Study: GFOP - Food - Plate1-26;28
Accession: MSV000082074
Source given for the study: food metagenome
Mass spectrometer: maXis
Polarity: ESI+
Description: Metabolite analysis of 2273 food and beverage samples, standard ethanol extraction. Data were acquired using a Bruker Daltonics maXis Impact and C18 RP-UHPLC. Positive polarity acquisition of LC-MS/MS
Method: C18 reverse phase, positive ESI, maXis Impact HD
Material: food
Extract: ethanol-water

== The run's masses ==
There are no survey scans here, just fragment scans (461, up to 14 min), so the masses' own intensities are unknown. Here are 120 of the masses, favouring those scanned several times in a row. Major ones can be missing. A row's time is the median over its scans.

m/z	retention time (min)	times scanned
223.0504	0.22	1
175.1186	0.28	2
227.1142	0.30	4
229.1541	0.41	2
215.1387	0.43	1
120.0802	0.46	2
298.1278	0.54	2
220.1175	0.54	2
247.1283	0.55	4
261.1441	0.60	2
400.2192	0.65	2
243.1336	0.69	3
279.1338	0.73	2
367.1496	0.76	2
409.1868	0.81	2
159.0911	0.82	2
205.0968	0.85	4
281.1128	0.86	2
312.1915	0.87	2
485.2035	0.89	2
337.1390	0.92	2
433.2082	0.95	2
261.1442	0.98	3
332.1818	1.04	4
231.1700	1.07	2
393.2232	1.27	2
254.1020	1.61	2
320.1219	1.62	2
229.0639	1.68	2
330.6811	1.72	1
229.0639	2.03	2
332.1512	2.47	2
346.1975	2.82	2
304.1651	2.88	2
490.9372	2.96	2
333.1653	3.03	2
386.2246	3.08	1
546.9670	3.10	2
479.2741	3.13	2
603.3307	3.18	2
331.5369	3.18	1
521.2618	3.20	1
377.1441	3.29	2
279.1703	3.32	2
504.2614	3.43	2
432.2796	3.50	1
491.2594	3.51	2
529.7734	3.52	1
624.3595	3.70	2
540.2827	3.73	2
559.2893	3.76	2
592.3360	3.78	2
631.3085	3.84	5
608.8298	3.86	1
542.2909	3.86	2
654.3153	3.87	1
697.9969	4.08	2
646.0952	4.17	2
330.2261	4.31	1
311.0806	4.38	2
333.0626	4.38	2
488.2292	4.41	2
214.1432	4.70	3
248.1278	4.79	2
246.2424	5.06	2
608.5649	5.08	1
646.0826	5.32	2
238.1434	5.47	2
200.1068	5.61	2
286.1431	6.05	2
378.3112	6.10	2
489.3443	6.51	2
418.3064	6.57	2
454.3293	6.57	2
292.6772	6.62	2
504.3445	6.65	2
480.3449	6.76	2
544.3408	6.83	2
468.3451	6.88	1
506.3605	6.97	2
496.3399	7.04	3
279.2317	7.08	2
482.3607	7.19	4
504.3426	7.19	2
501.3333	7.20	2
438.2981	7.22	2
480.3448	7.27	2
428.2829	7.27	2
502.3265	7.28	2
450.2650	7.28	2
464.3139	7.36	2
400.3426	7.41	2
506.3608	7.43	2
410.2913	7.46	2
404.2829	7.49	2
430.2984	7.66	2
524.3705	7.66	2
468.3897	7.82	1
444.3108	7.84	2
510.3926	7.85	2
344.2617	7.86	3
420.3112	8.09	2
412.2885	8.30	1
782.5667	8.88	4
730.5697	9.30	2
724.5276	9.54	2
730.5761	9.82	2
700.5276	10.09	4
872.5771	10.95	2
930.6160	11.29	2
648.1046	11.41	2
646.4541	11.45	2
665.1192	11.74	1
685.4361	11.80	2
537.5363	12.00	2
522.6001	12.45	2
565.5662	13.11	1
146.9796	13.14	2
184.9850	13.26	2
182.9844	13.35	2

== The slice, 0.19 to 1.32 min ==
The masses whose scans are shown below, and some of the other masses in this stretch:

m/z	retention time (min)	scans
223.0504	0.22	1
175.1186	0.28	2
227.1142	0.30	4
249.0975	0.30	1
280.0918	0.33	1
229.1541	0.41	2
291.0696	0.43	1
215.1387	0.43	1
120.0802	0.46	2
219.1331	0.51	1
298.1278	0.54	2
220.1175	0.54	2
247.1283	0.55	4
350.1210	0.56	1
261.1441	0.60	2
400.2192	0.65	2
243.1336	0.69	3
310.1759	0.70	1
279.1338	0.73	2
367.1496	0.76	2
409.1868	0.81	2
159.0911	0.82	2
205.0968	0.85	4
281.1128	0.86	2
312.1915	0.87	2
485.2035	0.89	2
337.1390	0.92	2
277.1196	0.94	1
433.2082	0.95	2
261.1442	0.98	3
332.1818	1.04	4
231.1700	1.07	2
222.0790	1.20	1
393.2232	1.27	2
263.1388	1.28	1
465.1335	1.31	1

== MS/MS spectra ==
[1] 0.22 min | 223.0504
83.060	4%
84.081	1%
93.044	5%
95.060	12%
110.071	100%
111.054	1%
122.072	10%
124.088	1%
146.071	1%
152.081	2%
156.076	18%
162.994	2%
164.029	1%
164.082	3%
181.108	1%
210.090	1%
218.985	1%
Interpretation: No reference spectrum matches. Formula: undetermined.

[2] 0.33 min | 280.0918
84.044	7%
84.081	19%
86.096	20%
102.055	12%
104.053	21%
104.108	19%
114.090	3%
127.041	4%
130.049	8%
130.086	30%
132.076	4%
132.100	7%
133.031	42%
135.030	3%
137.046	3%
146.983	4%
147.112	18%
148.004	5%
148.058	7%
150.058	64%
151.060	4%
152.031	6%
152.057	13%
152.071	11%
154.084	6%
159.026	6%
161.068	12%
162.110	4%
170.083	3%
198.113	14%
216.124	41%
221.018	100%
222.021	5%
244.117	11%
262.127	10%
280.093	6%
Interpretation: Tentatively Glycero-3-phosphocholine, C[N+](C)(C)CCOP(=O)([O-])OCC(O)CO (C8H20NO6P, [M+Na]+).

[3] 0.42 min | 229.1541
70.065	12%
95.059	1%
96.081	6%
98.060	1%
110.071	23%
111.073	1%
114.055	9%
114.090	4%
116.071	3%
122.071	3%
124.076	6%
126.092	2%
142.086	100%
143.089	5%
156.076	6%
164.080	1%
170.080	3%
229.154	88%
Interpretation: Likely Tmap, CC(C(=O)N1CCCC1C(=O)[O-])[N+](C)(C)C (C11H21N2O3, [M]+).
Peaks: 70.065 = C4H8N+ pyrrolinium (proline/pyrrolidine immonium) | 96.081 = C6H10N+ | 114.055 = C5H8NO2+ | 114.090 = C6H12NO+ | 124.076 = C7H10NO+ | 142.086 = C7H12NO2+ loss of C4H9NO | 229.154 = C11H21N2O3+ precursor
Structure candidates for C11H20N2O3 [M]+, most likely first: 0.77 Tmap, CC(C(=O)N1CCCC1C(=O)[O-])[N+](C)(C)C | 0.23 something else

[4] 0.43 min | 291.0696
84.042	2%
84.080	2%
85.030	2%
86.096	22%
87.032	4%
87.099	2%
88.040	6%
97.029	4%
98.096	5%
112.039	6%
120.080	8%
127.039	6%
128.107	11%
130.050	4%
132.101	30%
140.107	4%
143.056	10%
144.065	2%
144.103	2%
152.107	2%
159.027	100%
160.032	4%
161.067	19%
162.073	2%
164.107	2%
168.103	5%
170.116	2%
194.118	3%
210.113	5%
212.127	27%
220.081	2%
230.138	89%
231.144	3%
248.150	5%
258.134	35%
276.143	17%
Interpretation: Likely Inosine, O=c1nc[nH]c2c1ncn2C1OC(CO)C(O)C1O (C10H12N4O5, [M+Na]+).

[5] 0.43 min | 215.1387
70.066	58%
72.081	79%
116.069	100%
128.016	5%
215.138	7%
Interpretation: [M+H]+ of C10H18N2O3; probably Valylproline, CC(C)C(N)C(=O)N1CCCC1C(=O)O or a near isomer.
Peaks: 70.066 = C4H8N+ | 72.081 = C4H10N+ | 116.069 = C5H10NO2+ loss of C5H9NO | 215.138 = C10H19N2O3+ precursor

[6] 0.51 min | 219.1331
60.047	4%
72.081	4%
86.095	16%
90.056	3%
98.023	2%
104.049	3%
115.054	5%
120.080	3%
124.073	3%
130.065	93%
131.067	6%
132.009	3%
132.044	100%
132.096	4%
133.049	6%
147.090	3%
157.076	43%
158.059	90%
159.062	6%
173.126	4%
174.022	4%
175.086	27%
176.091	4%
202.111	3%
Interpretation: Ion formula C9H19N2O4+; adduct and structure open. Much of the strong signal is not assigned to this ion.

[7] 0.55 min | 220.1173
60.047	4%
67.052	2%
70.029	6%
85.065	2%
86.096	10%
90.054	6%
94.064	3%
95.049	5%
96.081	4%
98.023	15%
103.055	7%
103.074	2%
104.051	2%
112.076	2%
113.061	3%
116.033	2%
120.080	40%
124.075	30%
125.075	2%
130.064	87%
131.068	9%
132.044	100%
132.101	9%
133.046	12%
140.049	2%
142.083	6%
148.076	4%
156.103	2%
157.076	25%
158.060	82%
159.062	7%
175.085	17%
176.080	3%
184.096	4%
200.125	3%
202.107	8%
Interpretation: Likely pantothenic acid, CC(C)(CO)C(O)C(=O)NCCC(=O)O (C9H17NO5, [M+H]+).
Peaks: 70.029 = C3H4NO+ | 86.096 = C5H12N+ | 95.049 = C6H7O+ | 96.081 = C6H10N+ | 98.023 = C4H4NO2+ | 103.055 = C8H7+ | 120.080 = C8H10N+ | 124.075 = C7H10NO+ | 130.064 = C9H8N+ | 132.044 = C8H6NO+ | 132.101 = C6H14NO2+ loss of C3H4O3 | 184.096 = C9H14NO3+ loss of 2 H2O | 202.107 = C9H16NO4+ loss of H2O
Structure candidates for C9H17NO5 [M+H]+, most likely first: 0.80 pantothenic acid, CC(C)(CO)C(O)C(=O)NCCC(=O)O | 0.03 3-[(2,4-dihydroxy-4-methylpentanoyl)amino]propanoic acid, CC(C)(O)CC(O)C(=O)NCCC(=O)O | 0.17 something else

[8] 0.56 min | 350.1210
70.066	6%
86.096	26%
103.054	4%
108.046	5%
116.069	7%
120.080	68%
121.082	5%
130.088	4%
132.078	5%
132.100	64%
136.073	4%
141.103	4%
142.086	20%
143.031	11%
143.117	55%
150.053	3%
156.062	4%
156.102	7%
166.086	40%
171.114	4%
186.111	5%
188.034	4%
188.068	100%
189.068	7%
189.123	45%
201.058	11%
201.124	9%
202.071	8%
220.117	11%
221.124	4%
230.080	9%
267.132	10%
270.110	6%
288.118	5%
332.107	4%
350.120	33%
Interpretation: Likely O=CC(NC(Cc1ccccc1)C(=O)O)C(O)C(O)C(O)CO (C15H21NO7, [M+Na]+).
Peaks: 86.096 = C5H12N+ | 120.080 = C8H10N+ phenylalanine immonium | 132.078 = C7H11NNa+ | 132.100 = C6H14NO2+ | 136.073 = C6H11NNaO+ | 142.086 = C7H12NO2+ | 143.031 = C4H8NaO4+ | 156.102 = C8H14NO2+ | 166.086 = C9H12NO2+ from *NC(Cc1ccccc1)C(=O)O | 186.111 = C9H16NO3+ | 188.034 = C10H6NO3+ | 188.068 = C9H11NNaO2+ | 189.068 = C15H9+ | 201.124 = C12H18NaO+ | 202.071 = C8H12NO5+ | 220.117 = C9H18NO5+ | 230.080 = C13H12NO3+ | 270.110 = C14H17NNaO3+ loss of CH4O4 | 288.118 = C14H19NNaO4+ loss of CH2O3 | 350.120 = C15H21NNaO7+ precursor
Structure candidates for C15H21NO7 [M+Na]+, most likely first: 0.74 O=CC(NC(Cc1ccccc1)C(=O)O)C(O)C(O)C(O)CO | 0.26 something else

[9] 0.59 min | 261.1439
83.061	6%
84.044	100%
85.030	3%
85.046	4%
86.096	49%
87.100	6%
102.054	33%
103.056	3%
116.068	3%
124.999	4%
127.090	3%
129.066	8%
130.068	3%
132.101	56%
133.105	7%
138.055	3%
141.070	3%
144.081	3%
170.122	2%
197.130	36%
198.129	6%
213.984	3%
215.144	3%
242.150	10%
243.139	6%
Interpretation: Ion C11H21N2O5+, likely [M+H]+ of C11H20N2O5; structure open. Class: Carboxylic acids and derivatives. This scan alone may not settle the call.
Peaks: 83.061 = C4H7N2+ | 84.044 = C4H6NO+ | 86.096 = C5H12N+ | 102.054 = C4H8NO2+ | 132.101 = C6H14NO2+
Structure candidates for C11H20N2O5 [M+H]+, most likely first: 0.07 Glu-Leu, CC(C)CC(NC(=O)C(N)CCC(=O)O)C(=O)O | 0.03 gamma-Glu-Ile, CCC(C)C(NC(=O)CCC(N)C(=O)O)C(=O)O | 0.90 something else

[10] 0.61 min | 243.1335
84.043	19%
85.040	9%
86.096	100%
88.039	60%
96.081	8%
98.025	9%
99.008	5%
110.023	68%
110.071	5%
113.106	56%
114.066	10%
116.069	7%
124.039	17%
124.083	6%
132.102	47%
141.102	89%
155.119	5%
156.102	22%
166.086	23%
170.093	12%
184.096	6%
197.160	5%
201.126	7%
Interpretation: Ion formula C11H19N2O4+; adduct and structure open. Class: Carboxylic acids and derivatives.
Peaks: 84.043 = C4H6NO+ | 85.040 = C3H5N2O+ | 86.096 = C5H12N+ | 88.039 = C3H6NO2+ | 96.081 = C6H10N+ | 99.008 = C4H3O3+ | 110.023 = C5H4NO2+ | 113.106 = C6H13N2+ | 116.069 = C5H10NO2+ | 124.039 = C6H6NO2+ | 132.102 = C6H14NO2+ | 141.102 = C7H13N2O+ | 156.102 = C8H14NO2+ loss of C3H5NO2 | 166.086 = C9H12NO2+ loss of C2H7NO2 | 184.096 = C9H14NO3+ loss of C2H5NO

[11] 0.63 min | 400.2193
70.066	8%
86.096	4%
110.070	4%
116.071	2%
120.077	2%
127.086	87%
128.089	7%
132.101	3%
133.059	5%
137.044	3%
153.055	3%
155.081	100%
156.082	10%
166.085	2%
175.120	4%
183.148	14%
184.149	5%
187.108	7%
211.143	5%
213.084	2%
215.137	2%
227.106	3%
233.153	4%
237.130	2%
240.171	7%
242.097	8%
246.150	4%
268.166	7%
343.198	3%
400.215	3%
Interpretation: Ion C17H30N5O6+, likely [M+H]+ of C17H29N5O6; structure open. Class: Polypeptides.
Peaks: 127.086 = C6H11N2O+ | 155.081 = C7H11N2O2+ | 183.148 = C10H19N2O+ | 187.108 = C8H15N2O3+ | 211.143 = C11H19N2O2+ | 240.171 = C12H22N3O2+ | 400.215 = C17H30N5O6+ precursor
Structure candidates for C17H29N5O6 [M+H]+, most likely first: 0.07 CC(C)CC(NC(=O)C1CCCN1C(=O)CN)C(=O)NC(CC(N)=O)C(=O)O (in silico) | 0.03 CCC(C)C(NC(=O)C1CCCN1C(=O)CN)C(=O)NC(CC(N)=O)C(=O)O (in silico) | 0.90 something else

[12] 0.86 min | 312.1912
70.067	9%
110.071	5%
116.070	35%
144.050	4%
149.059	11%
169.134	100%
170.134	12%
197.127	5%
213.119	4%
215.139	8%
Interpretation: Ion formula C15H26N3O4+; adduct and structure open. This scan alone may not settle the call.

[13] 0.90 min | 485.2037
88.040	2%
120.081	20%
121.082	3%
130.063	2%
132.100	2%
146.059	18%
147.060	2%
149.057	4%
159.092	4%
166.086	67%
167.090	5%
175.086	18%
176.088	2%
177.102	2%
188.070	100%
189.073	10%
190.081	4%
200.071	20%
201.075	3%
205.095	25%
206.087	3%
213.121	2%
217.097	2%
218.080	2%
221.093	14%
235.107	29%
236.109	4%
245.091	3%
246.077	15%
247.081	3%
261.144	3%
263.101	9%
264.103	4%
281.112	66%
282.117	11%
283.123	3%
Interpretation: Ion C24H29N4O7+, likely [M+H]+ of C24H28N4O7; structure open.
Peaks: 120.081 = C8H10N+ | 146.059 = C9H8NO+ | 166.086 = C9H12NO2+ | 175.086 = C10H11N2O+ | 188.070 = C11H10NO2+ | 200.071 = C12H10NO2+ | 221.093 = C14H11N3+• | 235.107 = C12H15N2O3+ | 246.077 = C16H10N2O+• | 263.101 = C13H15N2O4+ | 281.112 = C13H17N2O5+
Structure candidates, most likely first: 0.06 NC(Cc1ccccc1)C(=O)NCC(=O)NC(CC(=O)O)C(=O)NC(Cc1ccccc1)C(=O)O as [M+H]+ (in silico) | 0.05 O=C(O)CC(NC(Cc1c[nH]c2ccccc12)C(=O)O)C(=O)NC(Cc1ccccc1)C(=O)O as [M+NH4]+ (in silico) | 0.89 something else

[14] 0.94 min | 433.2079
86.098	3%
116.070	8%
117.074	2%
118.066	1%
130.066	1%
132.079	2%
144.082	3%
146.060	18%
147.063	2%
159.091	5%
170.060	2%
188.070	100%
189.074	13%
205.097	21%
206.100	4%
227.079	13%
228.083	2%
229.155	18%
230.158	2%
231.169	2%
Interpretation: Tentatively CCC(C)C(N)C(=O)NC(CC(=O)O)C(=O)NC(Cc1c[nH]c2ccccc12)C(=O)O or a related isomer (C21H28N4O6, [M+H]+).
Peaks: 116.070 = C5H10NO2+ | 146.060 = C9H8NO+ | 159.091 = C10H11N2+ | 188.070 = C11H10NO2+ | 205.097 = C11H13N2O2+ | 227.079 = C13H11N2O2+ | 229.155 = C11H21N2O3+

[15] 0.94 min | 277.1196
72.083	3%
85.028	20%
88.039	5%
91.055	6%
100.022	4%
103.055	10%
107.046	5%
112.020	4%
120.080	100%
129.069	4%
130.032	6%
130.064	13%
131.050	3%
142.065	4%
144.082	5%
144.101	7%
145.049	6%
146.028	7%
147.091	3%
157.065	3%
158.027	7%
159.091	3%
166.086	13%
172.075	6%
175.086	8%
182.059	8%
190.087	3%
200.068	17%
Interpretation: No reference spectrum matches. Formula: undetermined. Low-mass fragments fit 166.086 C9H12NO2+, 130.064 C9H8N+, 120.080 C8H10N+, 103.055 C8H7+, 85.028 C4H5O2+. Possible markers: 120.080 (phenylalanine immonium).

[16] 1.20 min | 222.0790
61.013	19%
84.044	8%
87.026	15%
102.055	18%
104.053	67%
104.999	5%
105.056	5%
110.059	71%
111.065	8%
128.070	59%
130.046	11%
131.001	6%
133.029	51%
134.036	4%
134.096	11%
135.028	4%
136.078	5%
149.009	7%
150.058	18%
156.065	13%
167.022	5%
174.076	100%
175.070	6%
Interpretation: Ion C8H16NO4S+, likely [M+H]+ of C8H15NO4S; structure open. Class: Carboxylic acids and derivatives.
Peaks: 84.044 = C4H6NO+ | 87.026 = C4H7S+ | 102.055 = C4H8NO2+ | 104.053 = C4H10NS+ | 110.059 = C6H8NO+ | 128.070 = C6H10NO2+ loss of C2H6O2S | 136.078 = C5H14NOS+ loss of C3H2O3 | 150.058 = C5H12NO2S+ loss of C3H4O2 | 156.065 = C7H10NO3+ | 174.076 = C7H12NO4+ loss of CH4S
Structure candidates for C8H15NO4S [M+H]+, most likely first: 0.21 N-lactoyl-Methionine, CSCCC(NC(=O)C(C)O)C(=O)O | 0.79 something else

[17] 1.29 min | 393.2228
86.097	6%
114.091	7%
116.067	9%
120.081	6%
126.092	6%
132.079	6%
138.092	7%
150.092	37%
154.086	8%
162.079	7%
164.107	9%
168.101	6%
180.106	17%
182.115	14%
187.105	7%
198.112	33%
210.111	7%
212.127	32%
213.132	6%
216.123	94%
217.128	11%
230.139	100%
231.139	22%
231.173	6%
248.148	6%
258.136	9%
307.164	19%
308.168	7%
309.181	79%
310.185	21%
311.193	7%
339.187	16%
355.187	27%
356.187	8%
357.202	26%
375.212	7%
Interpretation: Ion C17H33N2O8+, likely [M+H]+ of C17H32N2O8; structure open. Class: Carboxylic acids and derivatives.
Peaks: 114.091 = C6H12NO+ | 132.079 = C9H10N+ | 138.092 = C8H12NO+ | 154.086 = C8H12NO2+ | 164.107 = C10H14NO+ | 168.101 = C9H14NO2+ | 198.112 = C10H16NO3+ | 210.111 = C11H16NO3+ | 212.127 = C11H18NO3+ | 216.123 = C10H18NO4+ | 230.139 = C11H20NO4+ | 231.173 = C16H23O+ | 248.148 = C11H22NO5+ | 307.164 = C16H23N2O4+ | 309.181 = C16H25N2O4+ | 357.202 = C17H29N2O6+ loss of 2 H2O | 375.212 = C17H31N2O7+ loss of H2O

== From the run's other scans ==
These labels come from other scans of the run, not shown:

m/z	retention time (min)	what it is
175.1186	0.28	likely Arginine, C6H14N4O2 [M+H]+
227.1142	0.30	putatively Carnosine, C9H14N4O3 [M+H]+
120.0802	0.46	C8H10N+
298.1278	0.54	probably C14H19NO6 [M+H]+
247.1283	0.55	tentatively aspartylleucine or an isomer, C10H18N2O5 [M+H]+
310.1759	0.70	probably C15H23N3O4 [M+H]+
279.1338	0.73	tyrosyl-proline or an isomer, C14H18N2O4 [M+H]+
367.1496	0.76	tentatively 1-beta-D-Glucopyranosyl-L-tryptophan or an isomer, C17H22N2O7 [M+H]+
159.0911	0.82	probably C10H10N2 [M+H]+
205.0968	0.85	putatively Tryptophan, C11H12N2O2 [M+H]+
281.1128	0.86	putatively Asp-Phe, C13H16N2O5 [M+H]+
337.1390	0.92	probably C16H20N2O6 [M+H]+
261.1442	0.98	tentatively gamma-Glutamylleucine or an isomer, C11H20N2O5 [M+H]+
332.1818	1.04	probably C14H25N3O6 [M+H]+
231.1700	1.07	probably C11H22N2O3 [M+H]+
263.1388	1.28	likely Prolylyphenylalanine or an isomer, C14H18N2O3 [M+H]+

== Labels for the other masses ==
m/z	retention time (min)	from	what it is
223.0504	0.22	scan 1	unassigned
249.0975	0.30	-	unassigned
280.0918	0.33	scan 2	tentatively Glycero-3-phosphocholine, C8H20NO6P [M+Na]+
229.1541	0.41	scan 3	likely Tmap, C11H21N2O3 [M]+
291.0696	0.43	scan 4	likely Inosine, C10H12N4O5 [M+Na]+
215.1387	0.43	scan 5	likely Valylproline or an isomer, C10H18N2O3 [M+H]+
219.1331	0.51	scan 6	probably C9H19N2O4+ (the spectrum may be mixed)
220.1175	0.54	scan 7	likely pantothenic acid, C9H17NO5 [M+H]+
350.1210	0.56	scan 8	likely O=CC(NC(Cc1ccccc1)C(=O)O)C(O)C(O)C(O)CO, C15H21NO7 [M+Na]+
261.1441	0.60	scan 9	probably C11H20N2O5 [M+H]+
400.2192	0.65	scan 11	probably C17H29N5O6 [M+H]+
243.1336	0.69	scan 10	C11H19N2O4+
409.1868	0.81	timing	probably [2M+H]+ of the molecule that gives 205.0968 (putatively Tryptophan)
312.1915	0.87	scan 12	probably C15H26N3O4+
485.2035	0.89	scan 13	probably C24H28N4O7 [M+H]+
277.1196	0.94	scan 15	unassigned
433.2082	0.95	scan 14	tentatively CCC(C)C(N)C(=O)NC(CC(=O)O)C(=O)NC(Cc1c[nH]c2ccccc12)C(=O)O or an isomer, C21H28N4O6 [M+H]+
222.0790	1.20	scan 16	probably C8H15NO4S [M+H]+
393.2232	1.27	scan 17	probably C17H32N2O8 [M+H]+
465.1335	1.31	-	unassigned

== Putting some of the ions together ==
- At 0.85 min, 2 masses probably come from one molecule, putatively Tryptophan (C11H12N2O2): 205.0968 [M+H]+ and 409.1868 [2M+H]+.